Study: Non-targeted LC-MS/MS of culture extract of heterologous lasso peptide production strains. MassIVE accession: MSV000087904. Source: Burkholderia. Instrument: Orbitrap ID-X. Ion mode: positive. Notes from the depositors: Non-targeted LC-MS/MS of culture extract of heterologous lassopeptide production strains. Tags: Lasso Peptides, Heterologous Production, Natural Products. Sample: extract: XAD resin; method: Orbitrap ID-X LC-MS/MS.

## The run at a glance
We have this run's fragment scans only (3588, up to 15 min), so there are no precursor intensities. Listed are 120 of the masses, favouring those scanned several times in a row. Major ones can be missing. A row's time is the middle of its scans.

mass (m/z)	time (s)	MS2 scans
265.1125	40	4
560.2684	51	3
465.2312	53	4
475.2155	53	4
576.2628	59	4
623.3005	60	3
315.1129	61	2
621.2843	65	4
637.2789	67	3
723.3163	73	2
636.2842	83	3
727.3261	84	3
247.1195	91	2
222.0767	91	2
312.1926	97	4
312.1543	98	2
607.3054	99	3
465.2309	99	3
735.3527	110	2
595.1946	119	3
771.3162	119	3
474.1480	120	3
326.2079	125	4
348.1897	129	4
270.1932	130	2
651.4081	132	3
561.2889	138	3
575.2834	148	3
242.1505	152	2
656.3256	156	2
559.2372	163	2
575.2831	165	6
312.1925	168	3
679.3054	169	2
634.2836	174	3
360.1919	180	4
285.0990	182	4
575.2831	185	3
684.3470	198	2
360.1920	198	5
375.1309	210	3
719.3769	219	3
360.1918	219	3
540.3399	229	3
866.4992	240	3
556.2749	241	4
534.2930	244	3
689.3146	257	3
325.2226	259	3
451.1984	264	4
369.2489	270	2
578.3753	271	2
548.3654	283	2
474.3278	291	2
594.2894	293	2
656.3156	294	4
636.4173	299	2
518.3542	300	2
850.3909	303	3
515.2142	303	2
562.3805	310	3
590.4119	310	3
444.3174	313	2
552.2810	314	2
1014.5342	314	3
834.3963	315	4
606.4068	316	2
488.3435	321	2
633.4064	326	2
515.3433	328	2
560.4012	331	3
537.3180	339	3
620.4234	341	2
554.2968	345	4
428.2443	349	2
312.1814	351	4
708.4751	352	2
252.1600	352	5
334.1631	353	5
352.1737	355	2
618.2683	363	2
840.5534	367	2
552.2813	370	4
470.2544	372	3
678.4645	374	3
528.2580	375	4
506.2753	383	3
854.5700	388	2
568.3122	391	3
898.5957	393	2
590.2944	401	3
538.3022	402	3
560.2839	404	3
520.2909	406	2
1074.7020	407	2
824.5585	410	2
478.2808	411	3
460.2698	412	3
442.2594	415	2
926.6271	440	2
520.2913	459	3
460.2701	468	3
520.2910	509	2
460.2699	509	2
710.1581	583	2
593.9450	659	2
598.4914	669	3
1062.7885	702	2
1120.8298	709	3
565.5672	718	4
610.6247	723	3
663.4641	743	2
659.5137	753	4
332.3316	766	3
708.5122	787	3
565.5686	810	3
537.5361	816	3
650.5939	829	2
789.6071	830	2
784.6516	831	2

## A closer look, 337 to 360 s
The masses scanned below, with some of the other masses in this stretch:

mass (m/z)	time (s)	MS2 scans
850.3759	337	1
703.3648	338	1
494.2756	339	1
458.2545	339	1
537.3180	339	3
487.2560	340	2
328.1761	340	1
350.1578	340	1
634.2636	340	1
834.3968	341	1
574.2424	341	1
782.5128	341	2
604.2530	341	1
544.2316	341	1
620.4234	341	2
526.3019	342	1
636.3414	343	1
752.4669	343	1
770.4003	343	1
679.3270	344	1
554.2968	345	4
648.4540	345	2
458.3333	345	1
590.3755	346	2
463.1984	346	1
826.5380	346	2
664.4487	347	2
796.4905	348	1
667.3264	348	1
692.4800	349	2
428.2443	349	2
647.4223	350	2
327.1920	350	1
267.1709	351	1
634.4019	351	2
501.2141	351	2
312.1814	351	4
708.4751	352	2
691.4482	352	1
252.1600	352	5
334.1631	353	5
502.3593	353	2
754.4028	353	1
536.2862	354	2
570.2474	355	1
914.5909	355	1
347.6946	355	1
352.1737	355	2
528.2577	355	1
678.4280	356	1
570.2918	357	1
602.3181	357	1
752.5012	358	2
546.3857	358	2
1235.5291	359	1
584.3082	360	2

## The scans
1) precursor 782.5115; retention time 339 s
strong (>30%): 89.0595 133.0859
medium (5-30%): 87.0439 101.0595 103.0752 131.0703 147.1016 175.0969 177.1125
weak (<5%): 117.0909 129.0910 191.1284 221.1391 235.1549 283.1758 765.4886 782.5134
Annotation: Best ion formula, uncertain: C35H76NO17+. (p = 0.63).
Assigned peaks:
  87.0439 C4H7O2+
  89.0595 C4H9O2+
  101.0595 C5H9O2+
  103.0752 C5H11O2+
  129.0910 C7H13O2+
  131.0703 C6H11O3+
  147.1016 C7H15O3+
  175.0969 C8H15O4+
  177.1125 C8H17O4+
  221.1391 C10H21O5+
  782.5134 C35H76NO17+ precursor

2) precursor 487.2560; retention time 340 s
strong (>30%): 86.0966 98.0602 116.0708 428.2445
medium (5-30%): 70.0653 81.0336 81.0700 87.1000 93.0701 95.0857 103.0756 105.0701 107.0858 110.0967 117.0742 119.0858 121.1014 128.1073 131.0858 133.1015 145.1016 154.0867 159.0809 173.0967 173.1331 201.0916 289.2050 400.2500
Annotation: By mass alone: 173.1331 C13H17+, 154.0867 C8H12NO2+, 145.1016 C11H13+, 131.0858 C10H11+, 128.1073 C7H14NO+, 121.1014 C9H13+, 119.0858 C9H11+, 116.0708 C5H10NO2+, 110.0967 C7H12N+, 107.0858 C8H11+, 105.0701 C8H9+, 103.0756 C5H11O2+, 98.0602 C5H8NO+, 95.0857 C7H11+, 93.0701 C7H9+, 86.0966 C5H12N+, 81.0700 C6H9+, 81.0336 C5H5O+, 70.0653 C4H8N+. Candidate ion formulas, none certain: C25H35N4O6+, score 0.20. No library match.

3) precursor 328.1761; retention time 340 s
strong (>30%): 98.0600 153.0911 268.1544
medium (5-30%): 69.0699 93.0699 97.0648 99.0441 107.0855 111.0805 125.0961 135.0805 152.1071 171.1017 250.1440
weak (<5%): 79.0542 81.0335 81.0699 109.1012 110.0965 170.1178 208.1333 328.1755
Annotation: Likely formula C16H25NO6 ([M+H]+, ion C16H26NO6+). (p = 0.82).
Assigned peaks:
  69.0699 C5H9+
  81.0699 C6H9+
  93.0699 C7H9+
  97.0648 C6H9O+
  98.0600 C5H8NO+
  99.0441 C5H7O2+
  107.0855 C8H11+
  109.1012 C8H13+
  110.0965 C7H12N+
  111.0805 C7H11O+
  125.0961 C8H13O+
  135.0805 C9H11O+
  152.1071 C9H14NO+
  153.0911 C9H13O2+
  170.1178 C9H16NO2+
  171.1017 C9H15O3+
  250.1440 C14H20NO3+ (loss of C2H6O3)
  268.1544 C14H22NO4+ (loss of C2H4O2)
  328.1755 C16H26NO6+ precursor
Structure candidates for C16H25NO6 [M+H]+, most likely first:
  CC(=O)OC(C)C=CC(=O)NC1CC(C)C(CC(=O)O)OC1C (in silico) 0.13
  none of these 0.87

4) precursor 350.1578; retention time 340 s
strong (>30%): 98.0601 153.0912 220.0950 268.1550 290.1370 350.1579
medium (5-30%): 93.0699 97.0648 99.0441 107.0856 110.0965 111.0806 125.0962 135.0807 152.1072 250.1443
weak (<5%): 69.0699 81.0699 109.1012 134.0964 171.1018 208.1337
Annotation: Elutes with scan 3, and together they fit one molecule, C16H25NO6, as [M+H]+ there and [M+Na]+ here. The ion is then C16H25NNaO6+.
Assigned peaks:
  93.0699 C7H9+
  97.0648 C6H9O+
  98.0601 C5H8NO+
  99.0441 C5H7O2+
  107.0856 C8H11+
  110.0965 C7H12N+
  111.0806 C7H11O+
  125.0962 C8H13O+
  135.0807 C9H11O+
  152.1072 C9H14NO+
  153.0912 C9H13O2+
  171.1018 C9H15O3+
  220.0950 C10H15NNaO3+
  250.1443 C14H20NO3+
  268.1550 C14H22NO4+ (loss of C2H3NaO2)
  290.1370 C14H21NNaO4+ (loss of C2H4O2)
  350.1579 C16H25NNaO6+ precursor
Structure candidates for C16H25NO6 [M+Na]+, most likely first:
  CC(=O)OC(C)C=CC(=O)NC1CC(C)C(CC(=O)O)OC1C (in silico) 0.08
  CC(=O)OCC=C(C)C(=O)NC1OC(CC(=O)O)C(C)CC1C (in silico) 0.03
  none of these 0.89

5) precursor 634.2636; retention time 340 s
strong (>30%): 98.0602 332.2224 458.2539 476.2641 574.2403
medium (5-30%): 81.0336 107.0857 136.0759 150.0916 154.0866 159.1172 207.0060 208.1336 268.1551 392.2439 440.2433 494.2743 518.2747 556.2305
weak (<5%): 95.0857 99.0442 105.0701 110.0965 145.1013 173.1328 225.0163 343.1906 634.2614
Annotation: Mass differences fit C2H4O2 to 574.2403. By mass alone: 159.1172 C12H15+, 154.0866 C8H12NO2+, 150.0916 C9H12NO+, 136.0759 C8H10NO+, 107.0857 C8H11+, 98.0602 C5H8NO+, 81.0336 C5H5O+. Candidate ion formulas, none certain: C28H45NO13P+, score 0.42. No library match.

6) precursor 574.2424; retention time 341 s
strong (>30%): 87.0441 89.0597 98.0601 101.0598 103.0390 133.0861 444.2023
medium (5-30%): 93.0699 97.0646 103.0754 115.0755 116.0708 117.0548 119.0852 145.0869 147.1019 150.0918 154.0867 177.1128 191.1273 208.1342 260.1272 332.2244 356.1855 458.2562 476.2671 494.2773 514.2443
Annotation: Best ion formula, uncertain: C28H41KNO9+. Another ion of the same compound would help confirm this. (p = 0.80).
Assigned peaks:
  87.0441 C4H7O2+
  89.0597 C4H9O2+
  93.0699 C7H9+
  97.0646 C6H9O+
  98.0601 C5H8NO+
  101.0598 C5H9O2+
  103.0390 C4H7O3+
  103.0754 C5H11O2+
  115.0755 C6H11O2+
  116.0708 C5H10NO2+
  117.0548 C5H9O3+
  119.0852 C9H11+
  145.0869 C7H13O3+
  147.1019 C7H15O3+
  150.0918 C9H12NO+
  154.0867 C8H12NO2+
  177.1128 C8H17O4+
  191.1273 C9H19O4+
  208.1342 C12H18NO2+
  356.1855 C21H26NO4+
  444.2023 C24H30NO7+

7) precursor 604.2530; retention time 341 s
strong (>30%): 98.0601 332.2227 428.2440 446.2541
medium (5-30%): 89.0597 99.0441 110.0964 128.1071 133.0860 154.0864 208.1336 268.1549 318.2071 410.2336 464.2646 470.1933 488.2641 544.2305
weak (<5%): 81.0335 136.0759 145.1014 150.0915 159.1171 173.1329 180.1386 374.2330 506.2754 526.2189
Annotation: Best ion formula, uncertain: C27H43NO12P+. (p = 0.51).
Assigned peaks:
  89.0597 C4H9O2+
  98.0601 C5H8NO+
  99.0441 C5H7O2+
  110.0964 C7H12N+
  128.1071 C7H14NO+
  145.1014 C11H13+
  150.0915 C9H12NO+
  154.0864 C8H12NO2+
  180.1386 C11H18NO+
  208.1336 C12H18NO2+
  268.1549 C14H22NO4+
  318.2071 C19H28NO3+
  332.2227 C20H30NO3+
  410.2336 C25H32NO4+
  428.2440 C25H34NO5+
  446.2541 C25H36NO6+
  464.2646 C25H38NO7+
  470.1933 C22H33NO8P+
  544.2305 C25H39NO10P+ (loss of C2H4O2)

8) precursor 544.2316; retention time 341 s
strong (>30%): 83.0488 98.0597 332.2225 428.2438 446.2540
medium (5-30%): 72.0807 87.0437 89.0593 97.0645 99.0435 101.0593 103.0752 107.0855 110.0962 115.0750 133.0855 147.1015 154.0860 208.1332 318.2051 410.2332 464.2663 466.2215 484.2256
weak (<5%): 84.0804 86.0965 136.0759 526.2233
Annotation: Mass differences fit H3PO4 to 446.2540. By mass alone: 154.0860 C8H12NO2+, 147.1015 C7H15O3+, 115.0750 C6H11O2+, 110.0962 C7H12N+, 107.0855 C8H11+, 103.0752 C5H11O2+, 101.0593 C5H9O2+, 98.0597 C5H8NO+, 97.0645 C6H9O+, 89.0593 C4H9O2+, 87.0437 C4H7O2+, 83.0488 C5H7O+, 72.0807 C4H10N+. Formula: undetermined. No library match.

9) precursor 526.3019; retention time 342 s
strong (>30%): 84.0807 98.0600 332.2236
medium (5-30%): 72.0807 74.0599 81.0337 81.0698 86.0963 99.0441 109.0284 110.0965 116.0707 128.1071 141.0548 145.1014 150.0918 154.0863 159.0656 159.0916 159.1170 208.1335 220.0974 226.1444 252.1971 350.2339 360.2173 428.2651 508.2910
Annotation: Likely formula C27H43NO9 ([M+H]+, ion C27H44NO9+). (p = 0.74).
Assigned peaks:
  72.0807 C4H10N+
  74.0599 C3H8NO+
  81.0337 C5H5O+
  81.0698 C6H9+
  84.0807 C5H10N+
  86.0963 C5H12N+
  98.0600 C5H8NO+
  99.0441 C5H7O2+
  109.0284 C6H5O2+
  110.0965 C7H12N+
  116.0707 C5H10NO2+
  128.1071 C7H14NO+
  141.0548 C7H9O3+
  145.1014 C11H13+
  150.0918 C9H12NO+
  154.0863 C8H12NO2+
  159.0656 C7H11O4+
  159.1170 C12H15+
  208.1335 C12H18NO2+
  220.0974 C12H14NO3+
  226.1444 C12H20NO3+
  350.2339 C20H32NO4+
  360.2173 C21H30NO4+
  428.2651 C22H38NO7+ (loss of C5H6O2)
  508.2910 C27H42NO8+ (loss of H2O)

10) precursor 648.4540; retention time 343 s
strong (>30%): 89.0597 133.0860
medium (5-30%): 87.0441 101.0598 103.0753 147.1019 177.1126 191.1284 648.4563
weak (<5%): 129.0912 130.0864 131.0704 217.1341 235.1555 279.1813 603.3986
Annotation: Likely formula C30H62O13 ([M+NH4]+, ion C30H66NO13+). (p = 0.86). Likely class: Organooxygen compounds.
Assigned peaks:
  87.0441 C4H7O2+
  89.0597 C4H9O2+
  101.0598 C5H9O2+
  103.0753 C5H11O2+
  147.1019 C7H15O3+
  177.1126 C8H17O4+
  191.1284 C9H19O4+
  648.4563 C30H66NO13+ precursor

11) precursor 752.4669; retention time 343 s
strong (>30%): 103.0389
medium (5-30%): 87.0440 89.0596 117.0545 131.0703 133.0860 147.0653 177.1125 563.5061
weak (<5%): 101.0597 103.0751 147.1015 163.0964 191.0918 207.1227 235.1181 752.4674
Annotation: Likely formula C33H66O17 ([M+NH4]+, ion C33H70NO17+). (p = 0.99). Likely class: Carboxylic acids and derivatives.
Assigned peaks:
  87.0440 C4H7O2+
  89.0596 C4H9O2+
  103.0389 C4H7O3+
  117.0545 C5H9O3+
  131.0703 C6H11O3+
  147.0653 C6H11O4+
  177.1125 C8H17O4+
  235.1181 C10H19O6+
  752.4674 C33H70NO17+ precursor

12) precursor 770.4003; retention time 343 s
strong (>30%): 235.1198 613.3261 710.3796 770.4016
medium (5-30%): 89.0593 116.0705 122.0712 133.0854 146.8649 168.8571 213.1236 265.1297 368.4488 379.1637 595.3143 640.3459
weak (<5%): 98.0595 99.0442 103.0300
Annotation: By mass alone: 122.0712 C6H8N3+, 116.0705 C5H10NO2+, 89.0593 C4H9O2+. Formula: undetermined. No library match.

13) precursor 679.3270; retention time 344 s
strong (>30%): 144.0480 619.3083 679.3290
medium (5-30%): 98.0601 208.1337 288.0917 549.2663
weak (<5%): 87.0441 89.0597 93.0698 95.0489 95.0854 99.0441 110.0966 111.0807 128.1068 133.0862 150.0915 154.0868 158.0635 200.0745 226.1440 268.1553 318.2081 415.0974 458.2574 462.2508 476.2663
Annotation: By mass alone: 154.0868 C8H12NO2+, 98.0601 C5H8NO+, 89.0597 C4H9O2+. Formula: undetermined. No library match.

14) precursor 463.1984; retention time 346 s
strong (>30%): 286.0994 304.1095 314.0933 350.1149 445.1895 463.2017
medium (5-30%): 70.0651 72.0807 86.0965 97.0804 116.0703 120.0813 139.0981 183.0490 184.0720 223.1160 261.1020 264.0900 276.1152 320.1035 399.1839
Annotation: Likely formula C25H26N4O5 ([M+H]+, ion C25H27N4O5+). (p = 0.85). Likely class: Carboxylic acids and derivatives.
Assigned peaks:
  70.0651 C4H8N+
  72.0807 C4H10N+
  86.0965 C5H12N+
  116.0703 C5H10NO2+
  120.0813 C8H10N+
  139.0981 C6H11N4+
  184.0720 C7H10N3O3+
  261.1020 C17H13N2O+
  264.0900 C16H12N2O2+•
  276.1152 C19H16O2+•
  286.0994 C20H14O2+•
  304.1095 C20H16O3+•
  314.0933 C19H12N3O2+
  320.1035 C18H14N3O3+
  350.1149 C21H18O5+•
  463.2017 C25H27N4O5+ precursor
Structure candidates for C25H26N4O5 [M+H]+, most likely first:
  CCC(C)C(NC(=O)C(Cc1c[nH]c2ccccc12)n1c(O)nc2ccccc2c1=O)C(=O)O 0.17
  CC(C)CC(NC(=O)C(Cc1c[nH]c2ccccc12)n1c(=O)[nH]c2ccccc2c1=O)C(=O)O 0.06
  none of these 0.77

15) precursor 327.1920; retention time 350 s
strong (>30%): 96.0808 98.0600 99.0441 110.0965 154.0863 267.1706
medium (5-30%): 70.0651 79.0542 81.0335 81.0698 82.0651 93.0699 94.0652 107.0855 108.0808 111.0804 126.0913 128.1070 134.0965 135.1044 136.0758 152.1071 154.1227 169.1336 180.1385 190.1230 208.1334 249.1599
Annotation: Mass differences fit C2H4O2 to 267.1706. Candidate ion formulas, none certain: C16H27N2O5+, score 0.75. The first would be C16H26N2O5 as [M+H]+. If C16H27N2O5+: assigned ions: 267.1706 C14H23N2O3+, 249.1599 C14H21N2O2+, 208.1334 C12H18NO2+, 190.1230 C12H16NO+, 180.1385 C11H18NO+, 169.1336 C9H17N2O+, 154.1227 C9H16NO+, 154.0863 C8H12NO2+, 152.1071 C9H14NO+, 136.0758 C8H10NO+, 134.0965 C9H12N+, 128.1070 C7H14NO+, 126.0913 C7H12NO+, 111.0804 C7H11O+, 110.0965 C7H12N+, 108.0808 C7H10N+, 107.0855 C8H11+, 99.0441 C5H7O2+, 98.0600 C5H8NO+, 96.0808 C6H10N+, 94.0652 C6H8N+, 93.0699 C7H9+, 82.0651 C5H8N+, 81.0698 C6H9+, 81.0335 C5H5O+, 79.0542 C6H7+, 70.0651 C4H8N+. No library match.

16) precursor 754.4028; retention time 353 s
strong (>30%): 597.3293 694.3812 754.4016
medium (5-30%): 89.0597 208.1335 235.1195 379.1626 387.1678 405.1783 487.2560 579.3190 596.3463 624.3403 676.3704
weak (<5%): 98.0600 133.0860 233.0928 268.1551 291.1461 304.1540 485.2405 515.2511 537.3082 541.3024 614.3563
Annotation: Mass differences fit C2H4O2 to 694.3812. By mass alone: 89.0597 C4H9O2+. Formula: undetermined. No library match.

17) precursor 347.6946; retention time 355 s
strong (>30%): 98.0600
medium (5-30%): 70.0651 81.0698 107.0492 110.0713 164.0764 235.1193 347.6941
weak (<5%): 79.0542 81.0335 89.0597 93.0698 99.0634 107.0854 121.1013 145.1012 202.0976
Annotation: By mass alone: 110.0713 C5H8N3+, 107.0492 C7H7O+, 98.0600 C5H8NO+, 81.0698 C6H9+, 70.0651 C4H8N+. Formula: undetermined. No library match.

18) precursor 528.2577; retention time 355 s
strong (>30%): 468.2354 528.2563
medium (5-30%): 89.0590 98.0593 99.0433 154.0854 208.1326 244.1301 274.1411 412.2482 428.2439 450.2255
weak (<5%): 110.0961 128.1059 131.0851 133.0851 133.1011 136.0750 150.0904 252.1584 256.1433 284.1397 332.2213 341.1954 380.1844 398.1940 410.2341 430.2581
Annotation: Likely formula C27H39NO8 ([M+Na]+, ion C27H39NNaO8+). (p = 0.96). Likely class: Fatty Acyls.
Assigned peaks:
  98.0593 C5H8NO+
  99.0433 C5H7O2+
  150.0904 C9H12NO+
  154.0854 C8H12NO2+
  208.1326 C12H18NO2+
  244.1301 C13H19NNaO2+
  274.1411 C14H21NNaO3+
  398.1940 C21H29NNaO5+
  412.2482 C25H34NO4+
  428.2439 C25H34NO5+
  450.2255 C25H33NNaO5+ (loss of C2H6O3)
  468.2354 C25H35NNaO6+ (loss of C2H4O2)
  528.2563 C27H39NNaO8+ precursor
Structure candidates for C27H39NO8 [M+Na]+, most likely first:
  CC(=O)OC(C)C=CC(=O)NC1CC(C)C(CC=C(C)C=CC2OC(C)(O)CC3(CO3)C2=O)OC1C (in silico) 0.14
  CC(=O)OC(C)C=CC(=O)NC1CC(C)C(CC=C(C)C=CC2OC(CC=O)CC3(CO3)O2)OC1C 0.05
  CC(=O)OC(C)C=CC(=O)NC1CC(C)C(CC=C(C)C=CC2OC(C)=C(O)C3(CO3)C2O)OC1C (in silico) 0.03
  none of these 0.78

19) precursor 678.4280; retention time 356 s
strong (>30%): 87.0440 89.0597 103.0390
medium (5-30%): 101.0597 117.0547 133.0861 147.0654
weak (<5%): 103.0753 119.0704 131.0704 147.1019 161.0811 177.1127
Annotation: Likely formula C30H60O15 ([M+NH4]+, ion C30H64NO15+). (p = 0.99). Likely class: Carboxylic acids and derivatives.
Assigned peaks:
  87.0440 C4H7O2+
  89.0597 C4H9O2+
  101.0597 C5H9O2+
  103.0390 C4H7O3+
  117.0547 C5H9O3+
  147.0654 C6H11O4+
  177.1127 C8H17O4+
Structure candidates for C30H60O15 [M+NH4]+, most likely first:
  CC(C)(C)OC(=O)COCCOCCOCCOCCOCCOCCOCCOCCOCCOCCOCCOCCO 0.16
  COC(=O)COCCOCCOCCOCCOCCOCCOCCOCCOCCOCCOCCOCCOC(C)C 0.08
  none of these 0.76

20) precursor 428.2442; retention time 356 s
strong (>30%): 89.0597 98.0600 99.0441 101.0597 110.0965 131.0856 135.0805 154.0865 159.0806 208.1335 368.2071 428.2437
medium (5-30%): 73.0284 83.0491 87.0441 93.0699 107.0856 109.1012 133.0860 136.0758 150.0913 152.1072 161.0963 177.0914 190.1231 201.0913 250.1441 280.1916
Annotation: Composition C25H34NO5+; not identified further. (p = 0.99).
Assigned peaks:
  73.0284 C3H5O2+
  83.0491 C5H7O+
  87.0441 C4H7O2+
  93.0699 C7H9+
  98.0600 C5H8NO+
  99.0441 C5H7O2+
  101.0597 C5H9O2+
  107.0856 C8H11+
  109.1012 C8H13+
  110.0965 C7H12N+
  131.0856 C10H11+
  135.0805 C9H11O+
  136.0758 C8H10NO+
  150.0913 C9H12NO+
  152.1072 C9H14NO+
  154.0865 C8H12NO2+
  159.0806 C11H11O+
  161.0963 C11H13O+
  177.0914 C11H13O2+
  190.1231 C12H16NO+
  201.0913 C13H13O2+
  208.1335 C12H18NO2+
  250.1441 C14H20NO3+
  280.1916 C16H26NO3+
  428.2437 C25H34NO5+ precursor

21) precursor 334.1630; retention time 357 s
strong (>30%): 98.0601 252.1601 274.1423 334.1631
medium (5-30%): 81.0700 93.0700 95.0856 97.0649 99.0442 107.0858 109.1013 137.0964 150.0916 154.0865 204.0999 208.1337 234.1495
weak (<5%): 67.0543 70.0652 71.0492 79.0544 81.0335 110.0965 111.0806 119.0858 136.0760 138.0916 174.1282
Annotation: Likely formula C16H25NO5 ([M+Na]+, ion C16H25NNaO5+). (p = 0.96).
Assigned peaks:
  79.0544 C6H7+
  81.0700 C6H9+
  93.0700 C7H9+
  95.0856 C7H11+
  97.0649 C6H9O+
  98.0601 C5H8NO+
  99.0442 C5H7O2+
  107.0858 C8H11+
  109.1013 C8H13+
  111.0806 C7H11O+
  119.0858 C9H11+
  137.0964 C9H13O+
  150.0916 C9H12NO+
  154.0865 C8H12NO2+
  174.1282 C12H16N+
  204.0999 C10H15NNaO2+
  208.1337 C12H18NO2+
  234.1495 C14H20NO2+
  252.1601 C14H22NO3+ (loss of C2H3NaO2)
  274.1423 C14H21NNaO3+ (loss of C2H4O2)
  334.1631 C16H25NNaO5+ precursor

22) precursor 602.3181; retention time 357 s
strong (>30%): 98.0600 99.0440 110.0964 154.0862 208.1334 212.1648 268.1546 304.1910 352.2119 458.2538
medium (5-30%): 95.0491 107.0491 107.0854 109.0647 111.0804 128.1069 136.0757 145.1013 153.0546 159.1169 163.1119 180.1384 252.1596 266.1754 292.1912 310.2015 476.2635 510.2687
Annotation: Composition C29H48NO12+; not identified further. (p = 0.99).
Assigned peaks:
  95.0491 C6H7O+
  98.0600 C5H8NO+
  99.0440 C5H7O2+
  107.0491 C7H7O+
  107.0854 C8H11+
  109.0647 C7H9O+
  110.0964 C7H12N+
  111.0804 C7H11O+
  128.1069 C7H14NO+
  136.0757 C8H10NO+
  145.1013 C11H13+
  153.0546 C8H9O3+
  154.0862 C8H12NO2+
  159.1169 C12H15+
  163.1119 C11H15O+
  180.1384 C11H18NO+
  208.1334 C12H18NO2+
  212.1648 C12H22NO2+
  252.1596 C14H22NO3+
  266.1754 C15H24NO3+
  268.1546 C14H22NO4+
  292.1912 C17H26NO3+
  304.1910 C18H26NO3+
  310.2015 C17H28NO4+
  352.2119 C19H30NO5+
  458.2538 C26H36NO6+
  476.2635 C26H38NO7+
  510.2687 C26H40NO9+ (loss of C3H8O3)

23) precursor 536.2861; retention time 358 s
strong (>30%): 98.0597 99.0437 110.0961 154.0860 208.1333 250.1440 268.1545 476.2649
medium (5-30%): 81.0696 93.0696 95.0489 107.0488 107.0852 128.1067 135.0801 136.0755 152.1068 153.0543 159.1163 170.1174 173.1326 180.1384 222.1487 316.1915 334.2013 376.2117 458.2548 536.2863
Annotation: Composition C28H42NO9+; not identified further. (p = 1.00).
Assigned peaks:
  81.0696 C6H9+
  93.0696 C7H9+
  95.0489 C6H7O+
  98.0597 C5H8NO+
  99.0437 C5H7O2+
  107.0488 C7H7O+
  107.0852 C8H11+
  110.0961 C7H12N+
  128.1067 C7H14NO+
  135.0801 C9H11O+
  136.0755 C8H10NO+
  152.1068 C9H14NO+
  153.0543 C8H9O3+
  154.0860 C8H12NO2+
  159.1163 C12H15+
  170.1174 C9H16NO2+
  173.1326 C13H17+
  180.1384 C11H18NO+
  208.1333 C12H18NO2+
  222.1487 C13H20NO2+
  250.1440 C14H20NO3+
  268.1545 C14H22NO4+
  316.1915 C19H26NO3+
  334.2013 C19H28NO4+
  376.2117 C21H30NO5+
  458.2548 C26H36NO6+ (loss of C2H6O3)
  476.2649 C26H38NO7+ (loss of C2H4O2)
  536.2863 C28H42NO9+ precursor

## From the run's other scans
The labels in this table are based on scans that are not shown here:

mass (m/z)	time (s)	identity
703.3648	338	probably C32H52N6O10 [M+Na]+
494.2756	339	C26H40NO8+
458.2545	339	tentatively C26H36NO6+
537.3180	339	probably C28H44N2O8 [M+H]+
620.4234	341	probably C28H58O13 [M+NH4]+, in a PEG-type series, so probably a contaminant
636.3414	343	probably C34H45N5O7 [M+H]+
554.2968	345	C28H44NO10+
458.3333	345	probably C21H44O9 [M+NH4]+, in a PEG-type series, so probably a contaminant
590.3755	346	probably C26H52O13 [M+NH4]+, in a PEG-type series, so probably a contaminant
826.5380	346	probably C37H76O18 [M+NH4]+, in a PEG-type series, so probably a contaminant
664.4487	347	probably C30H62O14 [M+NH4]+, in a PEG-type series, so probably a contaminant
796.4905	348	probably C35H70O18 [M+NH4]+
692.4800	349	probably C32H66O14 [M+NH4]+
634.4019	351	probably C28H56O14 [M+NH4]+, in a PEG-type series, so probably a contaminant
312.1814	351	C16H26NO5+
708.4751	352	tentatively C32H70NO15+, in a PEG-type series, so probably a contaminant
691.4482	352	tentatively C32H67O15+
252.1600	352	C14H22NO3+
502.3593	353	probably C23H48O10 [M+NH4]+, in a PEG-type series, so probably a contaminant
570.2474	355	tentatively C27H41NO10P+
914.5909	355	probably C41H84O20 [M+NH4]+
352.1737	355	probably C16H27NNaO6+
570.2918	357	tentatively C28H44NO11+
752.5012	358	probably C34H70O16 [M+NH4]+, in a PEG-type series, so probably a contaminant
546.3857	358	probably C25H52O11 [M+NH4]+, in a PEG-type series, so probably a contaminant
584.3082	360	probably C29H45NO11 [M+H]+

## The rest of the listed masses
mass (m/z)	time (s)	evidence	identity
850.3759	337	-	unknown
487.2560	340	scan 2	unknown
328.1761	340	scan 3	probably C16H25NO6 [M+H]+
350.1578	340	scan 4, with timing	probably [M+Na]+ of the molecule that gives 328.1761 (C16H25NO6)
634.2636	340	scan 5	unknown
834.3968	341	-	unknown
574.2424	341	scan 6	tentatively C28H41KNO9+
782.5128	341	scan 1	tentatively C35H76NO17+, in a PEG-type series, so probably a contaminant
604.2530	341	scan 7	tentatively C27H43NO12P+
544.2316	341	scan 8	unknown
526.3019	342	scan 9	probably C27H43NO9 [M+H]+
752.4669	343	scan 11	probably C33H66O17 [M+NH4]+
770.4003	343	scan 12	unknown
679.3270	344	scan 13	unknown
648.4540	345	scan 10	probably C30H62O13 [M+NH4]+
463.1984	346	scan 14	probably C25H26N4O5 [M+H]+
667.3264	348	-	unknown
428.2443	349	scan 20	C25H34NO5+
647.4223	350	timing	probably [M+H]+ of the molecule that gives 664.4487 (C30H62O14), in a PEG-type series, so probably a contaminant
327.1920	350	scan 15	unknown
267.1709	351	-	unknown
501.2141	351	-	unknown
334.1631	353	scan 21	probably C16H25NO5 [M+Na]+
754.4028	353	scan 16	unknown
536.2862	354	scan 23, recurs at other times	C28H42NO9+ (perhaps background, or a peak's tail)
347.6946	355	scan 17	unknown
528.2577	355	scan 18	probably C27H39NO8 [M+Na]+
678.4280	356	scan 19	probably C30H60O15 [M+NH4]+, in a PEG-type series, so probably a contaminant
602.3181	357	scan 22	C29H48NO12+
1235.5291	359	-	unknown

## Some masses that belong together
- At 340 s, 2 masses probably come from one molecule, C16H25NO6: 328.1761 [M+H]+ and 350.1578 [M+Na]+.
- At 347 s, 2 masses probably come from one molecule, C30H62O14, in a PEG-type series, so probably a contaminant: 664.4487 [M+NH4]+ and 647.4223 [M+H]+.